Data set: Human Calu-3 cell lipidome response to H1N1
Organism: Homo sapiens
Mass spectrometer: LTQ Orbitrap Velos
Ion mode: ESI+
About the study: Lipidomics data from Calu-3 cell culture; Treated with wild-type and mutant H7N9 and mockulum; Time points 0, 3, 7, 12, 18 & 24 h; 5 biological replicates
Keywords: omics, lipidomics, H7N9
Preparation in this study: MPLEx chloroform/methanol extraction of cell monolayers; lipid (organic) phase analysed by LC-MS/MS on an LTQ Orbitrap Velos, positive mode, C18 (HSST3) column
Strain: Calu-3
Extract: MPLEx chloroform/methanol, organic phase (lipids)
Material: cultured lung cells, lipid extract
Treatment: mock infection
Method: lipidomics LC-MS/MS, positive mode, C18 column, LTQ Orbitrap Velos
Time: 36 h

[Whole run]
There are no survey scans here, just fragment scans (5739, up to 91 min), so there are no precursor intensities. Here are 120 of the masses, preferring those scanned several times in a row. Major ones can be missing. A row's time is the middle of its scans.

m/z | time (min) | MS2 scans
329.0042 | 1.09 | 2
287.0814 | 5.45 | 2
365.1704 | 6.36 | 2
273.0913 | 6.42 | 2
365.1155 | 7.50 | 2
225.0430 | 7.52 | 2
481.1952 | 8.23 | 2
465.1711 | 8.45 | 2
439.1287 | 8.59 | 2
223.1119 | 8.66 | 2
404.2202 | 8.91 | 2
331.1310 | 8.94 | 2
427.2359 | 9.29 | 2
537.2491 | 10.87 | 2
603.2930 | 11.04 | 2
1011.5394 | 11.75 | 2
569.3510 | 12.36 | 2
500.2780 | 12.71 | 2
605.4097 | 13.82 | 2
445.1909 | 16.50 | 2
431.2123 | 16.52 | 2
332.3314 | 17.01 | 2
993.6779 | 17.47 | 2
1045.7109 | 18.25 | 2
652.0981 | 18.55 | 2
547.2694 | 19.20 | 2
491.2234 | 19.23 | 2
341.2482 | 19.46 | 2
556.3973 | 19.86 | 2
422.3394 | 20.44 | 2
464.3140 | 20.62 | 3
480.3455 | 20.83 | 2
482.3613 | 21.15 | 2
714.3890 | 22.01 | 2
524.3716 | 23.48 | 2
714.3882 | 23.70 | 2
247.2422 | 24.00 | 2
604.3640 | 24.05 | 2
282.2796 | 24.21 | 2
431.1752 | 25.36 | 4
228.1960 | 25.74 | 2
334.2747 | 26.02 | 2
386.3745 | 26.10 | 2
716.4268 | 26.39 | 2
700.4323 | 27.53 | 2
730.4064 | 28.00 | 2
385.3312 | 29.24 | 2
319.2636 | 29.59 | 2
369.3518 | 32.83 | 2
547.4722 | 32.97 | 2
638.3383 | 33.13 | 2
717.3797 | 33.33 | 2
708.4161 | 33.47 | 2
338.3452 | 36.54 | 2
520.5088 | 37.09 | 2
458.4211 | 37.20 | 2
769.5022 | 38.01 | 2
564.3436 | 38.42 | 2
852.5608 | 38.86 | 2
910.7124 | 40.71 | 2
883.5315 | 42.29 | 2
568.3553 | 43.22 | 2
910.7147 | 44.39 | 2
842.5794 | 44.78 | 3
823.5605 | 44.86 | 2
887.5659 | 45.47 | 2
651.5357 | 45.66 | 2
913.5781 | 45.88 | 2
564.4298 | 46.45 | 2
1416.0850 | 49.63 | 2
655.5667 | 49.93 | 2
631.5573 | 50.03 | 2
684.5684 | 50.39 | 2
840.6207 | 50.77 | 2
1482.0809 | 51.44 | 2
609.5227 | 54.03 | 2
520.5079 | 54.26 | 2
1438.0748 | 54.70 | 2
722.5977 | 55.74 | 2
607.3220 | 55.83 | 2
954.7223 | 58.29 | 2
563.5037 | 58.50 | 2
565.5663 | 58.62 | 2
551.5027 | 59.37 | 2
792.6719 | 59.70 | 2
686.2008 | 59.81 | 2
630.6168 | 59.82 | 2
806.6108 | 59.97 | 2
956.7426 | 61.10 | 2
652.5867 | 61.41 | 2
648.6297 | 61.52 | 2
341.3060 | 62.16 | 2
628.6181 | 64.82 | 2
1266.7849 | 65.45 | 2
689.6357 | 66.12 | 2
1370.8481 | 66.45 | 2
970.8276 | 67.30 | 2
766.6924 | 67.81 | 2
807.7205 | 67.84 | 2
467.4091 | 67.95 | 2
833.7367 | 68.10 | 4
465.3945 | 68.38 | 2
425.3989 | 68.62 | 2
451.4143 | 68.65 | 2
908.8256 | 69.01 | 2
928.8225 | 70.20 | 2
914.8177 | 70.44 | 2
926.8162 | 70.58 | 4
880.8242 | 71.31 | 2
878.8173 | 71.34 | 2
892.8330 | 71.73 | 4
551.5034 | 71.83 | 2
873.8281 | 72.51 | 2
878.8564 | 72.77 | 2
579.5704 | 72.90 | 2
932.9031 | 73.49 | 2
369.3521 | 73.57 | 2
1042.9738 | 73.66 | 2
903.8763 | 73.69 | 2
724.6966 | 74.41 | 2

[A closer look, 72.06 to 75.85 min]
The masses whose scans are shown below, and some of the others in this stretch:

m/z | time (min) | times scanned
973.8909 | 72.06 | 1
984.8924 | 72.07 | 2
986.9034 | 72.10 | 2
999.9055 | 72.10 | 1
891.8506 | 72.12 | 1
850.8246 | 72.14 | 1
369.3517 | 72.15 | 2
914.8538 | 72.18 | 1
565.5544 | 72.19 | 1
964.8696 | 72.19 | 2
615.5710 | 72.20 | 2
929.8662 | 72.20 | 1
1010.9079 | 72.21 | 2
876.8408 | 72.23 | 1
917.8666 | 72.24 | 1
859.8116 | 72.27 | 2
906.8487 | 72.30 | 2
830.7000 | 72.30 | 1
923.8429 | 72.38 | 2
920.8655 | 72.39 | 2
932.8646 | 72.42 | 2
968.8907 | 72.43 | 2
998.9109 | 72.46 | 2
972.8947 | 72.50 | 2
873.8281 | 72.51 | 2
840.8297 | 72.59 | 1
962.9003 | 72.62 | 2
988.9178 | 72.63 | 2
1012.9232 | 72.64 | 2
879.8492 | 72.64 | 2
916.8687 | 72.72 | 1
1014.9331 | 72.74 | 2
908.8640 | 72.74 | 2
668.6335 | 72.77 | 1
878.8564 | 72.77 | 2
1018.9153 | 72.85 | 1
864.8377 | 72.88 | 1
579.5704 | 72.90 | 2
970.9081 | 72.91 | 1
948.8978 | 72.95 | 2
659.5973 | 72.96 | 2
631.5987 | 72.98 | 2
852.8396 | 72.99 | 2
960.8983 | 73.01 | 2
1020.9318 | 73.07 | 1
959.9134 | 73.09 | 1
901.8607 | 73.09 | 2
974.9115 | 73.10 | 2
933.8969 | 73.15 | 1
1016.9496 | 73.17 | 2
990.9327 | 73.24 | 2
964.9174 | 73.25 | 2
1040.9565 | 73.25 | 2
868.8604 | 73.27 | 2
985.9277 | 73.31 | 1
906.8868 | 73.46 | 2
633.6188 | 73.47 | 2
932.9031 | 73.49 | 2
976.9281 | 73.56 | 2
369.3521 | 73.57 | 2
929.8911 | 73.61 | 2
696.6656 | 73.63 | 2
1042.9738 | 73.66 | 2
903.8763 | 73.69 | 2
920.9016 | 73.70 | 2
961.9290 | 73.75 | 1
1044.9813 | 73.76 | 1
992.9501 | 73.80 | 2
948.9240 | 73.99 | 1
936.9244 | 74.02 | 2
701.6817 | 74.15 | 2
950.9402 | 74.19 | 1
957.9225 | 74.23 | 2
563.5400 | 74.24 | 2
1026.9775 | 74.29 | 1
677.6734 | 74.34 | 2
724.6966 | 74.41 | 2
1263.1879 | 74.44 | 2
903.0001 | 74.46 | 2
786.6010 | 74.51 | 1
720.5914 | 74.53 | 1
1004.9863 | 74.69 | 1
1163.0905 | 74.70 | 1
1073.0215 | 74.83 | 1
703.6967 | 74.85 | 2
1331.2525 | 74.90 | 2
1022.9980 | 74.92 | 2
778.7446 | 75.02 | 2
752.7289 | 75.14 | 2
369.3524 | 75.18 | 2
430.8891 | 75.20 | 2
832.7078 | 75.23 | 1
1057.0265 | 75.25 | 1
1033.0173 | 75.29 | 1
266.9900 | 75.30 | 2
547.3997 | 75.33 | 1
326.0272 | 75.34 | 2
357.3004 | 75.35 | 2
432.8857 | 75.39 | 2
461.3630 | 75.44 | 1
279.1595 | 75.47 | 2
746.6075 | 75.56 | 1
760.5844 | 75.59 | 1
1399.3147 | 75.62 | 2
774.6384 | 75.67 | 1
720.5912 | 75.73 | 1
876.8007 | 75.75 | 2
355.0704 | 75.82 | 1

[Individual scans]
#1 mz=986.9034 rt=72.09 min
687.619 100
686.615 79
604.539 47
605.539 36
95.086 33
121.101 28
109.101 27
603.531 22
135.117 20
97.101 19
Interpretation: Ion formula probably C63H118NO6+. The selected precursor is its M+2 isotope peak.

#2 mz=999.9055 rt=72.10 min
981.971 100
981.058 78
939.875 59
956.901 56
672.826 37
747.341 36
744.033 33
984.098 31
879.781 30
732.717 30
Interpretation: Ion formula probably C63H119N2O6+. This ion alone may not settle the call.

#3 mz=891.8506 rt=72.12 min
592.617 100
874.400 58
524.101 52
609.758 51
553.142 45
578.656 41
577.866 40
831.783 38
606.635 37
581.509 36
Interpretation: Ion formula probably C56H111N2O5+. This ion alone may not settle the call.

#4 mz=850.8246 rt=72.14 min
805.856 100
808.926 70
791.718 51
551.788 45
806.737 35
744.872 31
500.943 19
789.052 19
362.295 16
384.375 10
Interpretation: Ion formula probably C54H108NO5+. A better scan would help confirm this. Much of the strong signal is not assigned to this ion.

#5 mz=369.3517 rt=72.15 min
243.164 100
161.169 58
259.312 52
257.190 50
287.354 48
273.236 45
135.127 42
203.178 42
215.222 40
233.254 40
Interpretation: The ion is C27H45+. A better scan would help confirm this. Much of the strong signal is not assigned to this ion.

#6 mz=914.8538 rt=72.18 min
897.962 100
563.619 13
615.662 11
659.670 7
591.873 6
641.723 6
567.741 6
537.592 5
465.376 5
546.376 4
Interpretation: Ion formula probably C59H112NO5+. This ion alone may not settle the call. Much of the strong signal is not assigned to this ion.

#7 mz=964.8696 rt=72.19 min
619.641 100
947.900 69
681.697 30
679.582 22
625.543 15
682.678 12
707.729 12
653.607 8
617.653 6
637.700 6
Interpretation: Ion formula probably C63H114NO5+. A better scan would help confirm this.
Fragment ions: 707.729 C47H95O3+ | 653.607 C41H81O5+ | 625.543 C41H71NO3+• | 619.641 C42H83O2+

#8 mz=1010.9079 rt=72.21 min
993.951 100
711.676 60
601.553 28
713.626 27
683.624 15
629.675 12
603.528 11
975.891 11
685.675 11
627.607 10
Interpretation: Ion formula probably C65H120NO6+. A better scan would help confirm this.

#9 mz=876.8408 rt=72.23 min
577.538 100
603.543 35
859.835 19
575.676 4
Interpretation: Ion formula probably C56H110NO5+. A better scan would help confirm this.

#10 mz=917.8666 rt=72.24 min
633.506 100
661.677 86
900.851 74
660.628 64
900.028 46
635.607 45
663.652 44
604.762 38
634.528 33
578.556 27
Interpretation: Ion formula probably C58H113N2O5+. This ion alone may not settle the call.

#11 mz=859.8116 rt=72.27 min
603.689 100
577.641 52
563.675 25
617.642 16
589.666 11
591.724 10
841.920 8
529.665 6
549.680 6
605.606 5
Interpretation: Ion formula probably C56H107O5+. This ion alone may not settle the call.

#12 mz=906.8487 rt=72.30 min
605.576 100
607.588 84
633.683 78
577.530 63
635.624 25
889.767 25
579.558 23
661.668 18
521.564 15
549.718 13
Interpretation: Ion formula probably C57H112NO6+.
Fragment ions: 521.564 C36H73O+

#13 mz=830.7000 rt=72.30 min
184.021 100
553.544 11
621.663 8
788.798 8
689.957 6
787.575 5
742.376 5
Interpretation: Ion formula probably C48H97NO7P+. A better scan would help confirm this.

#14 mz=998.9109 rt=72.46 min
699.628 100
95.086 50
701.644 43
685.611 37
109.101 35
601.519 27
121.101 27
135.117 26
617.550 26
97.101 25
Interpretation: Lipid: TG 61:4 (C64H116O6, [M+NH4]+).
Fragment ions: 701.644 C46H85O4+ | 699.628 C46H83O4+ | 685.611 C45H81O4+ | 617.550 C40H73O4+ | 601.519 C39H69O4+ | 135.117 C10H15+ | 121.101 C9H13+ | 109.101 C8H13+ | 97.101 C7H13+ | 95.086 C7H11+

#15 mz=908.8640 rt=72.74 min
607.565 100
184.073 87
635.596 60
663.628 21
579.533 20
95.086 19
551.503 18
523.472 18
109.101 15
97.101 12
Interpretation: Level 3: TG 54:0 | C57H110O6 | [M+NH4]+.
Fragment ions: 663.628 C43H83O4+ | 635.596 C41H79O4+ | 607.565 C39H75O4+ | 579.533 C37H71O4+ | 551.503 C35H67O4+ | 523.472 C33H63O4+ | 109.101 C8H13+ | 97.101 C7H13+ | 95.086 C7H11+

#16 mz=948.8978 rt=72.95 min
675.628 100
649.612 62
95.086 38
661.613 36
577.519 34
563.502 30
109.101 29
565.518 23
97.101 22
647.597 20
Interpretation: [M+NH4]+ of TG 57:1, C60H114O6 (rule-based lipid annotation).
Fragment ions: 675.628 C44H83O4+ | 661.613 C43H81O4+ | 649.612 C42H81O4+ | 647.597 C42H79O4+ | 577.519 C37H69O4+ | 565.518 C36H69O4+ | 563.502 C36H67O4+ | 109.101 C8H13+ | 97.101 C7H13+ | 95.086 C7H11+

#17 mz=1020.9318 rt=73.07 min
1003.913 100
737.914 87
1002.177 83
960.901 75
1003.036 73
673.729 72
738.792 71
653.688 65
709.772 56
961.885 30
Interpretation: Ion formula probably C67H122NO5+. This ion alone may not settle the call.

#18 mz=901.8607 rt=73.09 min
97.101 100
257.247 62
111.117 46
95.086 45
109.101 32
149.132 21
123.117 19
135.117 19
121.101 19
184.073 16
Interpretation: Ion formula probably C59H113O5+.
Fragment ions: 257.247 C16H33O2+ | 149.132 C11H17+ | 135.117 C10H15+ | 123.117 C9H15+ | 121.101 C9H13+ | 111.117 C8H15+ | 109.101 C8H13+ | 97.101 C7H13+ | 95.086 C7H11+

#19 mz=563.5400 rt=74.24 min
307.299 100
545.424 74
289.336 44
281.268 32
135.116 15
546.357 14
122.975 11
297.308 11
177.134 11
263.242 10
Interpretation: Ion formula probably C37H71O3+.

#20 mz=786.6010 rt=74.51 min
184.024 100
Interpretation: Ion formula probably C44H85NO8P+.
Fragment ions: 184.024 C7H6NO5+

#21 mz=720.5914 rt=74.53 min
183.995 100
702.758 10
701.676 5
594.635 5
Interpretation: Ion formula probably C40H83NO7P+.

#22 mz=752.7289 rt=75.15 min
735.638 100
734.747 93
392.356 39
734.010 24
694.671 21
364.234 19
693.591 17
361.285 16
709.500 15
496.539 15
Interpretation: Ion formula probably C51H94NO2+.

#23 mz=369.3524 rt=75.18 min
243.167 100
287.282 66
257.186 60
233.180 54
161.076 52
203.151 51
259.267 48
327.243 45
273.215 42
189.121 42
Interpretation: The ion is C27H45+. A better scan would help confirm this. Much of the strong signal is not assigned to this ion.

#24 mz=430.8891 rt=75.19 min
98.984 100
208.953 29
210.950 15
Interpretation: Reads as inorganic or metal-containing ion.

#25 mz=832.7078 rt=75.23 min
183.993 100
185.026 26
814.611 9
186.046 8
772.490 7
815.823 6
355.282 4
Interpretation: Ion formula probably C48H97NO7P+. The selected precursor is its M+2 isotope peak.

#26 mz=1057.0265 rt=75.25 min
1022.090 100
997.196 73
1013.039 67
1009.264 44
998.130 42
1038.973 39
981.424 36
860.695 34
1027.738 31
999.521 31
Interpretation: Ion formula probably C69H134NO5+. A better scan would help confirm this.

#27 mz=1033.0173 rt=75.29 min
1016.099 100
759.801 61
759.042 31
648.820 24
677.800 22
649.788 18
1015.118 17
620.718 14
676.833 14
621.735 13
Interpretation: Ion formula probably C67H132NO5+. The selected precursor is its M+2 isotope peak.

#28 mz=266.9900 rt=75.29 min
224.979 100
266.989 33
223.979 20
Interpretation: Reads as inorganic or metal-containing ion.

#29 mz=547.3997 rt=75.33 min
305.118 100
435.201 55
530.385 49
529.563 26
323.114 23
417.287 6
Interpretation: The ion is C33H55O6+. A better scan would help confirm this. Much of the strong signal is not assigned to this ion.

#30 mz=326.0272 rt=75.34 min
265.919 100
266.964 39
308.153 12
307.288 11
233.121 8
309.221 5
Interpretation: Reads as inorganic or metal-containing ion. A better scan would help confirm this.

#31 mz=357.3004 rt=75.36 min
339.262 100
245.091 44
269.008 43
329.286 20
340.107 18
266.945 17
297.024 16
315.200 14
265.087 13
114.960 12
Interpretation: Ion formula probably C21H41O4+. A better scan would help confirm this. Much of the strong signal is not assigned to this ion.

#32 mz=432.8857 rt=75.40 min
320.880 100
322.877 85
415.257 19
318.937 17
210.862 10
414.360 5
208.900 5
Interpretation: Reads as inorganic or metal-containing ion. A better scan would help confirm this.

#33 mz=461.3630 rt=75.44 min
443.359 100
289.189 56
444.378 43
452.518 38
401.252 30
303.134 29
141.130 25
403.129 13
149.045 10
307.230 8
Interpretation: The ion is C29H49O4+. A better scan would help confirm this.

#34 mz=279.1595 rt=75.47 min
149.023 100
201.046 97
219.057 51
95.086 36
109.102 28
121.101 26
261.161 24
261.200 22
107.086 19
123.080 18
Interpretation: C16H23O4+; most likely C16H22O4 as [M+H]+. No structure assigned.
Fragment ions: 149.023 C8H5O3+ loss of C8H18O | 123.080 C8H11O+ loss of C8H12O3 | 121.101 C9H13+ loss of C7H10O4 | 109.102 C8H13+ loss of C8H10O4 | 107.086 C8H11+ loss of C8H12O4 | 95.086 C7H11+ loss of C9H12O4

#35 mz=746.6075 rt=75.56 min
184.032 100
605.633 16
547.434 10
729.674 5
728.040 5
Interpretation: Ion formula probably C42H85NO7P+. A better scan would help confirm this.

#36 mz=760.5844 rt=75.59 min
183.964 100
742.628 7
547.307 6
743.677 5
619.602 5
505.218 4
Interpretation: A weak lead: PC 34:1, C42H82NO8P, [M+H]+.
Fragment ions: 619.602 C41H79O3+ loss of CH4NO5P | 183.964 C2H3NO7P+

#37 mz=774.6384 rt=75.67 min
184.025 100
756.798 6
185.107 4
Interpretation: Ion formula probably C44H89NO7P+. A better scan would help confirm this.

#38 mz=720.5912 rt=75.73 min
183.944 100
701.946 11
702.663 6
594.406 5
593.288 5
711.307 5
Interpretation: Ion formula probably C40H83NO7P+.

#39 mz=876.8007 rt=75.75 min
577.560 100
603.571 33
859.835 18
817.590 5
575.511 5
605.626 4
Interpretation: Ion formula probably C55H106NO6+.

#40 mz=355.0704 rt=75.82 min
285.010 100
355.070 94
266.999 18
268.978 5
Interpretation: Reads as siloxane background ion.

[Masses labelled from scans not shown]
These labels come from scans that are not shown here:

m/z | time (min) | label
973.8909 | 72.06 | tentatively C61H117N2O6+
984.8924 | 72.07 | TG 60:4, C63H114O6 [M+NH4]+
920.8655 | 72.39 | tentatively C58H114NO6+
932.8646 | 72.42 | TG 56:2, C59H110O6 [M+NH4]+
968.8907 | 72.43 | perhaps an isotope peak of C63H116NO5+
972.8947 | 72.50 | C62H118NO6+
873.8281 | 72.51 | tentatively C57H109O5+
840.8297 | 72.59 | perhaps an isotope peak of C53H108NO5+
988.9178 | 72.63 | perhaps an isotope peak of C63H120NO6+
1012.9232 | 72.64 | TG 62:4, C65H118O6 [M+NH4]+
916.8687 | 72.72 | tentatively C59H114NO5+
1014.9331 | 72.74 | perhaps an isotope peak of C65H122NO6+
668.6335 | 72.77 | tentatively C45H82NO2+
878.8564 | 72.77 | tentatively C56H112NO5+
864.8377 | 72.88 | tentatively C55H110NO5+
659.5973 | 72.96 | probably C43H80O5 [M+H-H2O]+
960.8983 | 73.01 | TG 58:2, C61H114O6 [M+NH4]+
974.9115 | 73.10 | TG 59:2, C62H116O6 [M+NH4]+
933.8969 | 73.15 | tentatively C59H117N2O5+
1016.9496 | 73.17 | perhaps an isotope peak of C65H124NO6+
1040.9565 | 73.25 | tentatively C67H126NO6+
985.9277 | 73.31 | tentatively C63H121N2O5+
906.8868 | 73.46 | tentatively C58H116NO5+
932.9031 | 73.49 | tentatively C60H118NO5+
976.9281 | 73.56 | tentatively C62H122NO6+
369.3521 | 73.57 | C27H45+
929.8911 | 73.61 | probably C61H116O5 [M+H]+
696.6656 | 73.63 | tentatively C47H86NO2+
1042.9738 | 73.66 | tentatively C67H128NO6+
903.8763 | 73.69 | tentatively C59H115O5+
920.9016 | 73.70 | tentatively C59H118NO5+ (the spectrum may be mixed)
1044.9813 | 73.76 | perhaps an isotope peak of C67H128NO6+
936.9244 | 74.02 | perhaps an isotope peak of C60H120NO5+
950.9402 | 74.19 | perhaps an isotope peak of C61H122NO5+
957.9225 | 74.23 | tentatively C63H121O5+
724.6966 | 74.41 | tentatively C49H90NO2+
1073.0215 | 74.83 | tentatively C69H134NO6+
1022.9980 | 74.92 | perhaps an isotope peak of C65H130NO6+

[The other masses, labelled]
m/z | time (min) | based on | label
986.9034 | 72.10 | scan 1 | perhaps an isotope peak of C63H118NO6+
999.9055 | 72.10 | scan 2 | tentatively C63H119N2O6+
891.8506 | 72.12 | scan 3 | tentatively C56H111N2O5+
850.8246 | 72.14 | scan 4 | tentatively C54H108NO5+ (the spectrum may be mixed)
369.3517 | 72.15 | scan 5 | probably C27H45+ (the spectrum may be mixed)
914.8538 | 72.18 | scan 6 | tentatively C59H112NO5+ (the spectrum may be mixed)
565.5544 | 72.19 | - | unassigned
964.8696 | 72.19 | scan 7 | tentatively C63H114NO5+
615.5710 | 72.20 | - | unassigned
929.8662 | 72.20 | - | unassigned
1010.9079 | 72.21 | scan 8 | tentatively C65H120NO6+
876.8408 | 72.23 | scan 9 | tentatively C56H110NO5+
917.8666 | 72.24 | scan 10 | tentatively C58H113N2O5+
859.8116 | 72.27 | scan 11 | tentatively C56H107O5+
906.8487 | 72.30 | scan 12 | tentatively C57H112NO6+
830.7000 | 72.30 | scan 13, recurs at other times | tentatively C48H97NO7P+ (perhaps background, or a peak's tail)
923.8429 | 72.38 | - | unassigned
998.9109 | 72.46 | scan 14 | TG 61:4, C64H116O6 [M+NH4]+
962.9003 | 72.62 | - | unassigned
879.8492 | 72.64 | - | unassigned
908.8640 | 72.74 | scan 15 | TG 54:0, C57H110O6 [M+NH4]+
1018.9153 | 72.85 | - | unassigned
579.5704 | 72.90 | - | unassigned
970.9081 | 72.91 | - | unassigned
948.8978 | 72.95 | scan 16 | TG 57:1, C60H114O6 [M+NH4]+
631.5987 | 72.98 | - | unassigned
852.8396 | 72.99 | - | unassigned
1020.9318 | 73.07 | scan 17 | tentatively C67H122NO5+
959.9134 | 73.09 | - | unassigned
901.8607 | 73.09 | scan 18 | tentatively C59H113O5+
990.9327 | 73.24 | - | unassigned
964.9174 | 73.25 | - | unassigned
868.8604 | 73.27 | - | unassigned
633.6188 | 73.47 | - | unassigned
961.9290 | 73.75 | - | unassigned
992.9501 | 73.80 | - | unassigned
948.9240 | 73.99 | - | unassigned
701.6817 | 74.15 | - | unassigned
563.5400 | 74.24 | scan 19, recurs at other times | tentatively C37H71O3+ (perhaps background, or a peak's tail)
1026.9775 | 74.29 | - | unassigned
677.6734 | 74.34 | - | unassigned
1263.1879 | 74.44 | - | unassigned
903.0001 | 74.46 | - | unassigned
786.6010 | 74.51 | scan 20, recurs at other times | tentatively C44H85NO8P+ (perhaps background, or a peak's tail)
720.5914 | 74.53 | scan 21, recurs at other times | tentatively C40H83NO7P+ (perhaps background, or a peak's tail)
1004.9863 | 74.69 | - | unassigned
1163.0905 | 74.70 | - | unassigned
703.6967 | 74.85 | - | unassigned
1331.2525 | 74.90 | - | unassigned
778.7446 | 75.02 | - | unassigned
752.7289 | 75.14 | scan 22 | tentatively C51H94NO2+
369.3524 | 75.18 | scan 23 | probably C27H45+ (the spectrum may be mixed)
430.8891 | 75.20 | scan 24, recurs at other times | probably an inorganic or metal-containing ion (perhaps background, or a peak's tail)
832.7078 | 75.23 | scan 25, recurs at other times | perhaps an isotope peak of C48H97NO7P+ (perhaps background, or a peak's tail)
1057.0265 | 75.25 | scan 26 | tentatively C69H134NO5+
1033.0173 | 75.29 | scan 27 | perhaps an isotope peak of C67H132NO5+
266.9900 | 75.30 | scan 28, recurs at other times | probably an inorganic or metal-containing ion (perhaps background, or a peak's tail)
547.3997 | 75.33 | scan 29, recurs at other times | probably C33H55O6+ (the spectrum may be mixed) (perhaps background, or a peak's tail)
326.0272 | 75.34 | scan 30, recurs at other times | probably an inorganic or metal-containing ion (perhaps background, or a peak's tail)
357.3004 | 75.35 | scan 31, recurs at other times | tentatively C21H41O4+ (the spectrum may be mixed) (perhaps background, or a peak's tail)
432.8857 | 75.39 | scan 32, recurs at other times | probably an inorganic or metal-containing ion (perhaps background, or a peak's tail)
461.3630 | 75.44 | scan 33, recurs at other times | probably C29H49O4+ (perhaps background, or a peak's tail)
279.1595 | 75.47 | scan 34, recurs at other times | probably C16H22O4 [M+H]+ (perhaps background, or a peak's tail)
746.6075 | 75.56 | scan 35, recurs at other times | tentatively C42H85NO7P+ (perhaps background, or a peak's tail)
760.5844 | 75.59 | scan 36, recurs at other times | tentatively PC 34:1, C42H82NO8P [M+H]+ (perhaps background, or a peak's tail)
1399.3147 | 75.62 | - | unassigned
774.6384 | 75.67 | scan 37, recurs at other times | tentatively C44H89NO7P+ (perhaps background, or a peak's tail)
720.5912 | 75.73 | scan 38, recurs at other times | tentatively C40H83NO7P+ (perhaps background, or a peak's tail)
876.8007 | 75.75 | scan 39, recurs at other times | tentatively C55H106NO6+ (perhaps background, or a peak's tail)
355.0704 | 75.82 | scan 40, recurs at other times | probably a siloxane background ion (perhaps background, or a peak's tail)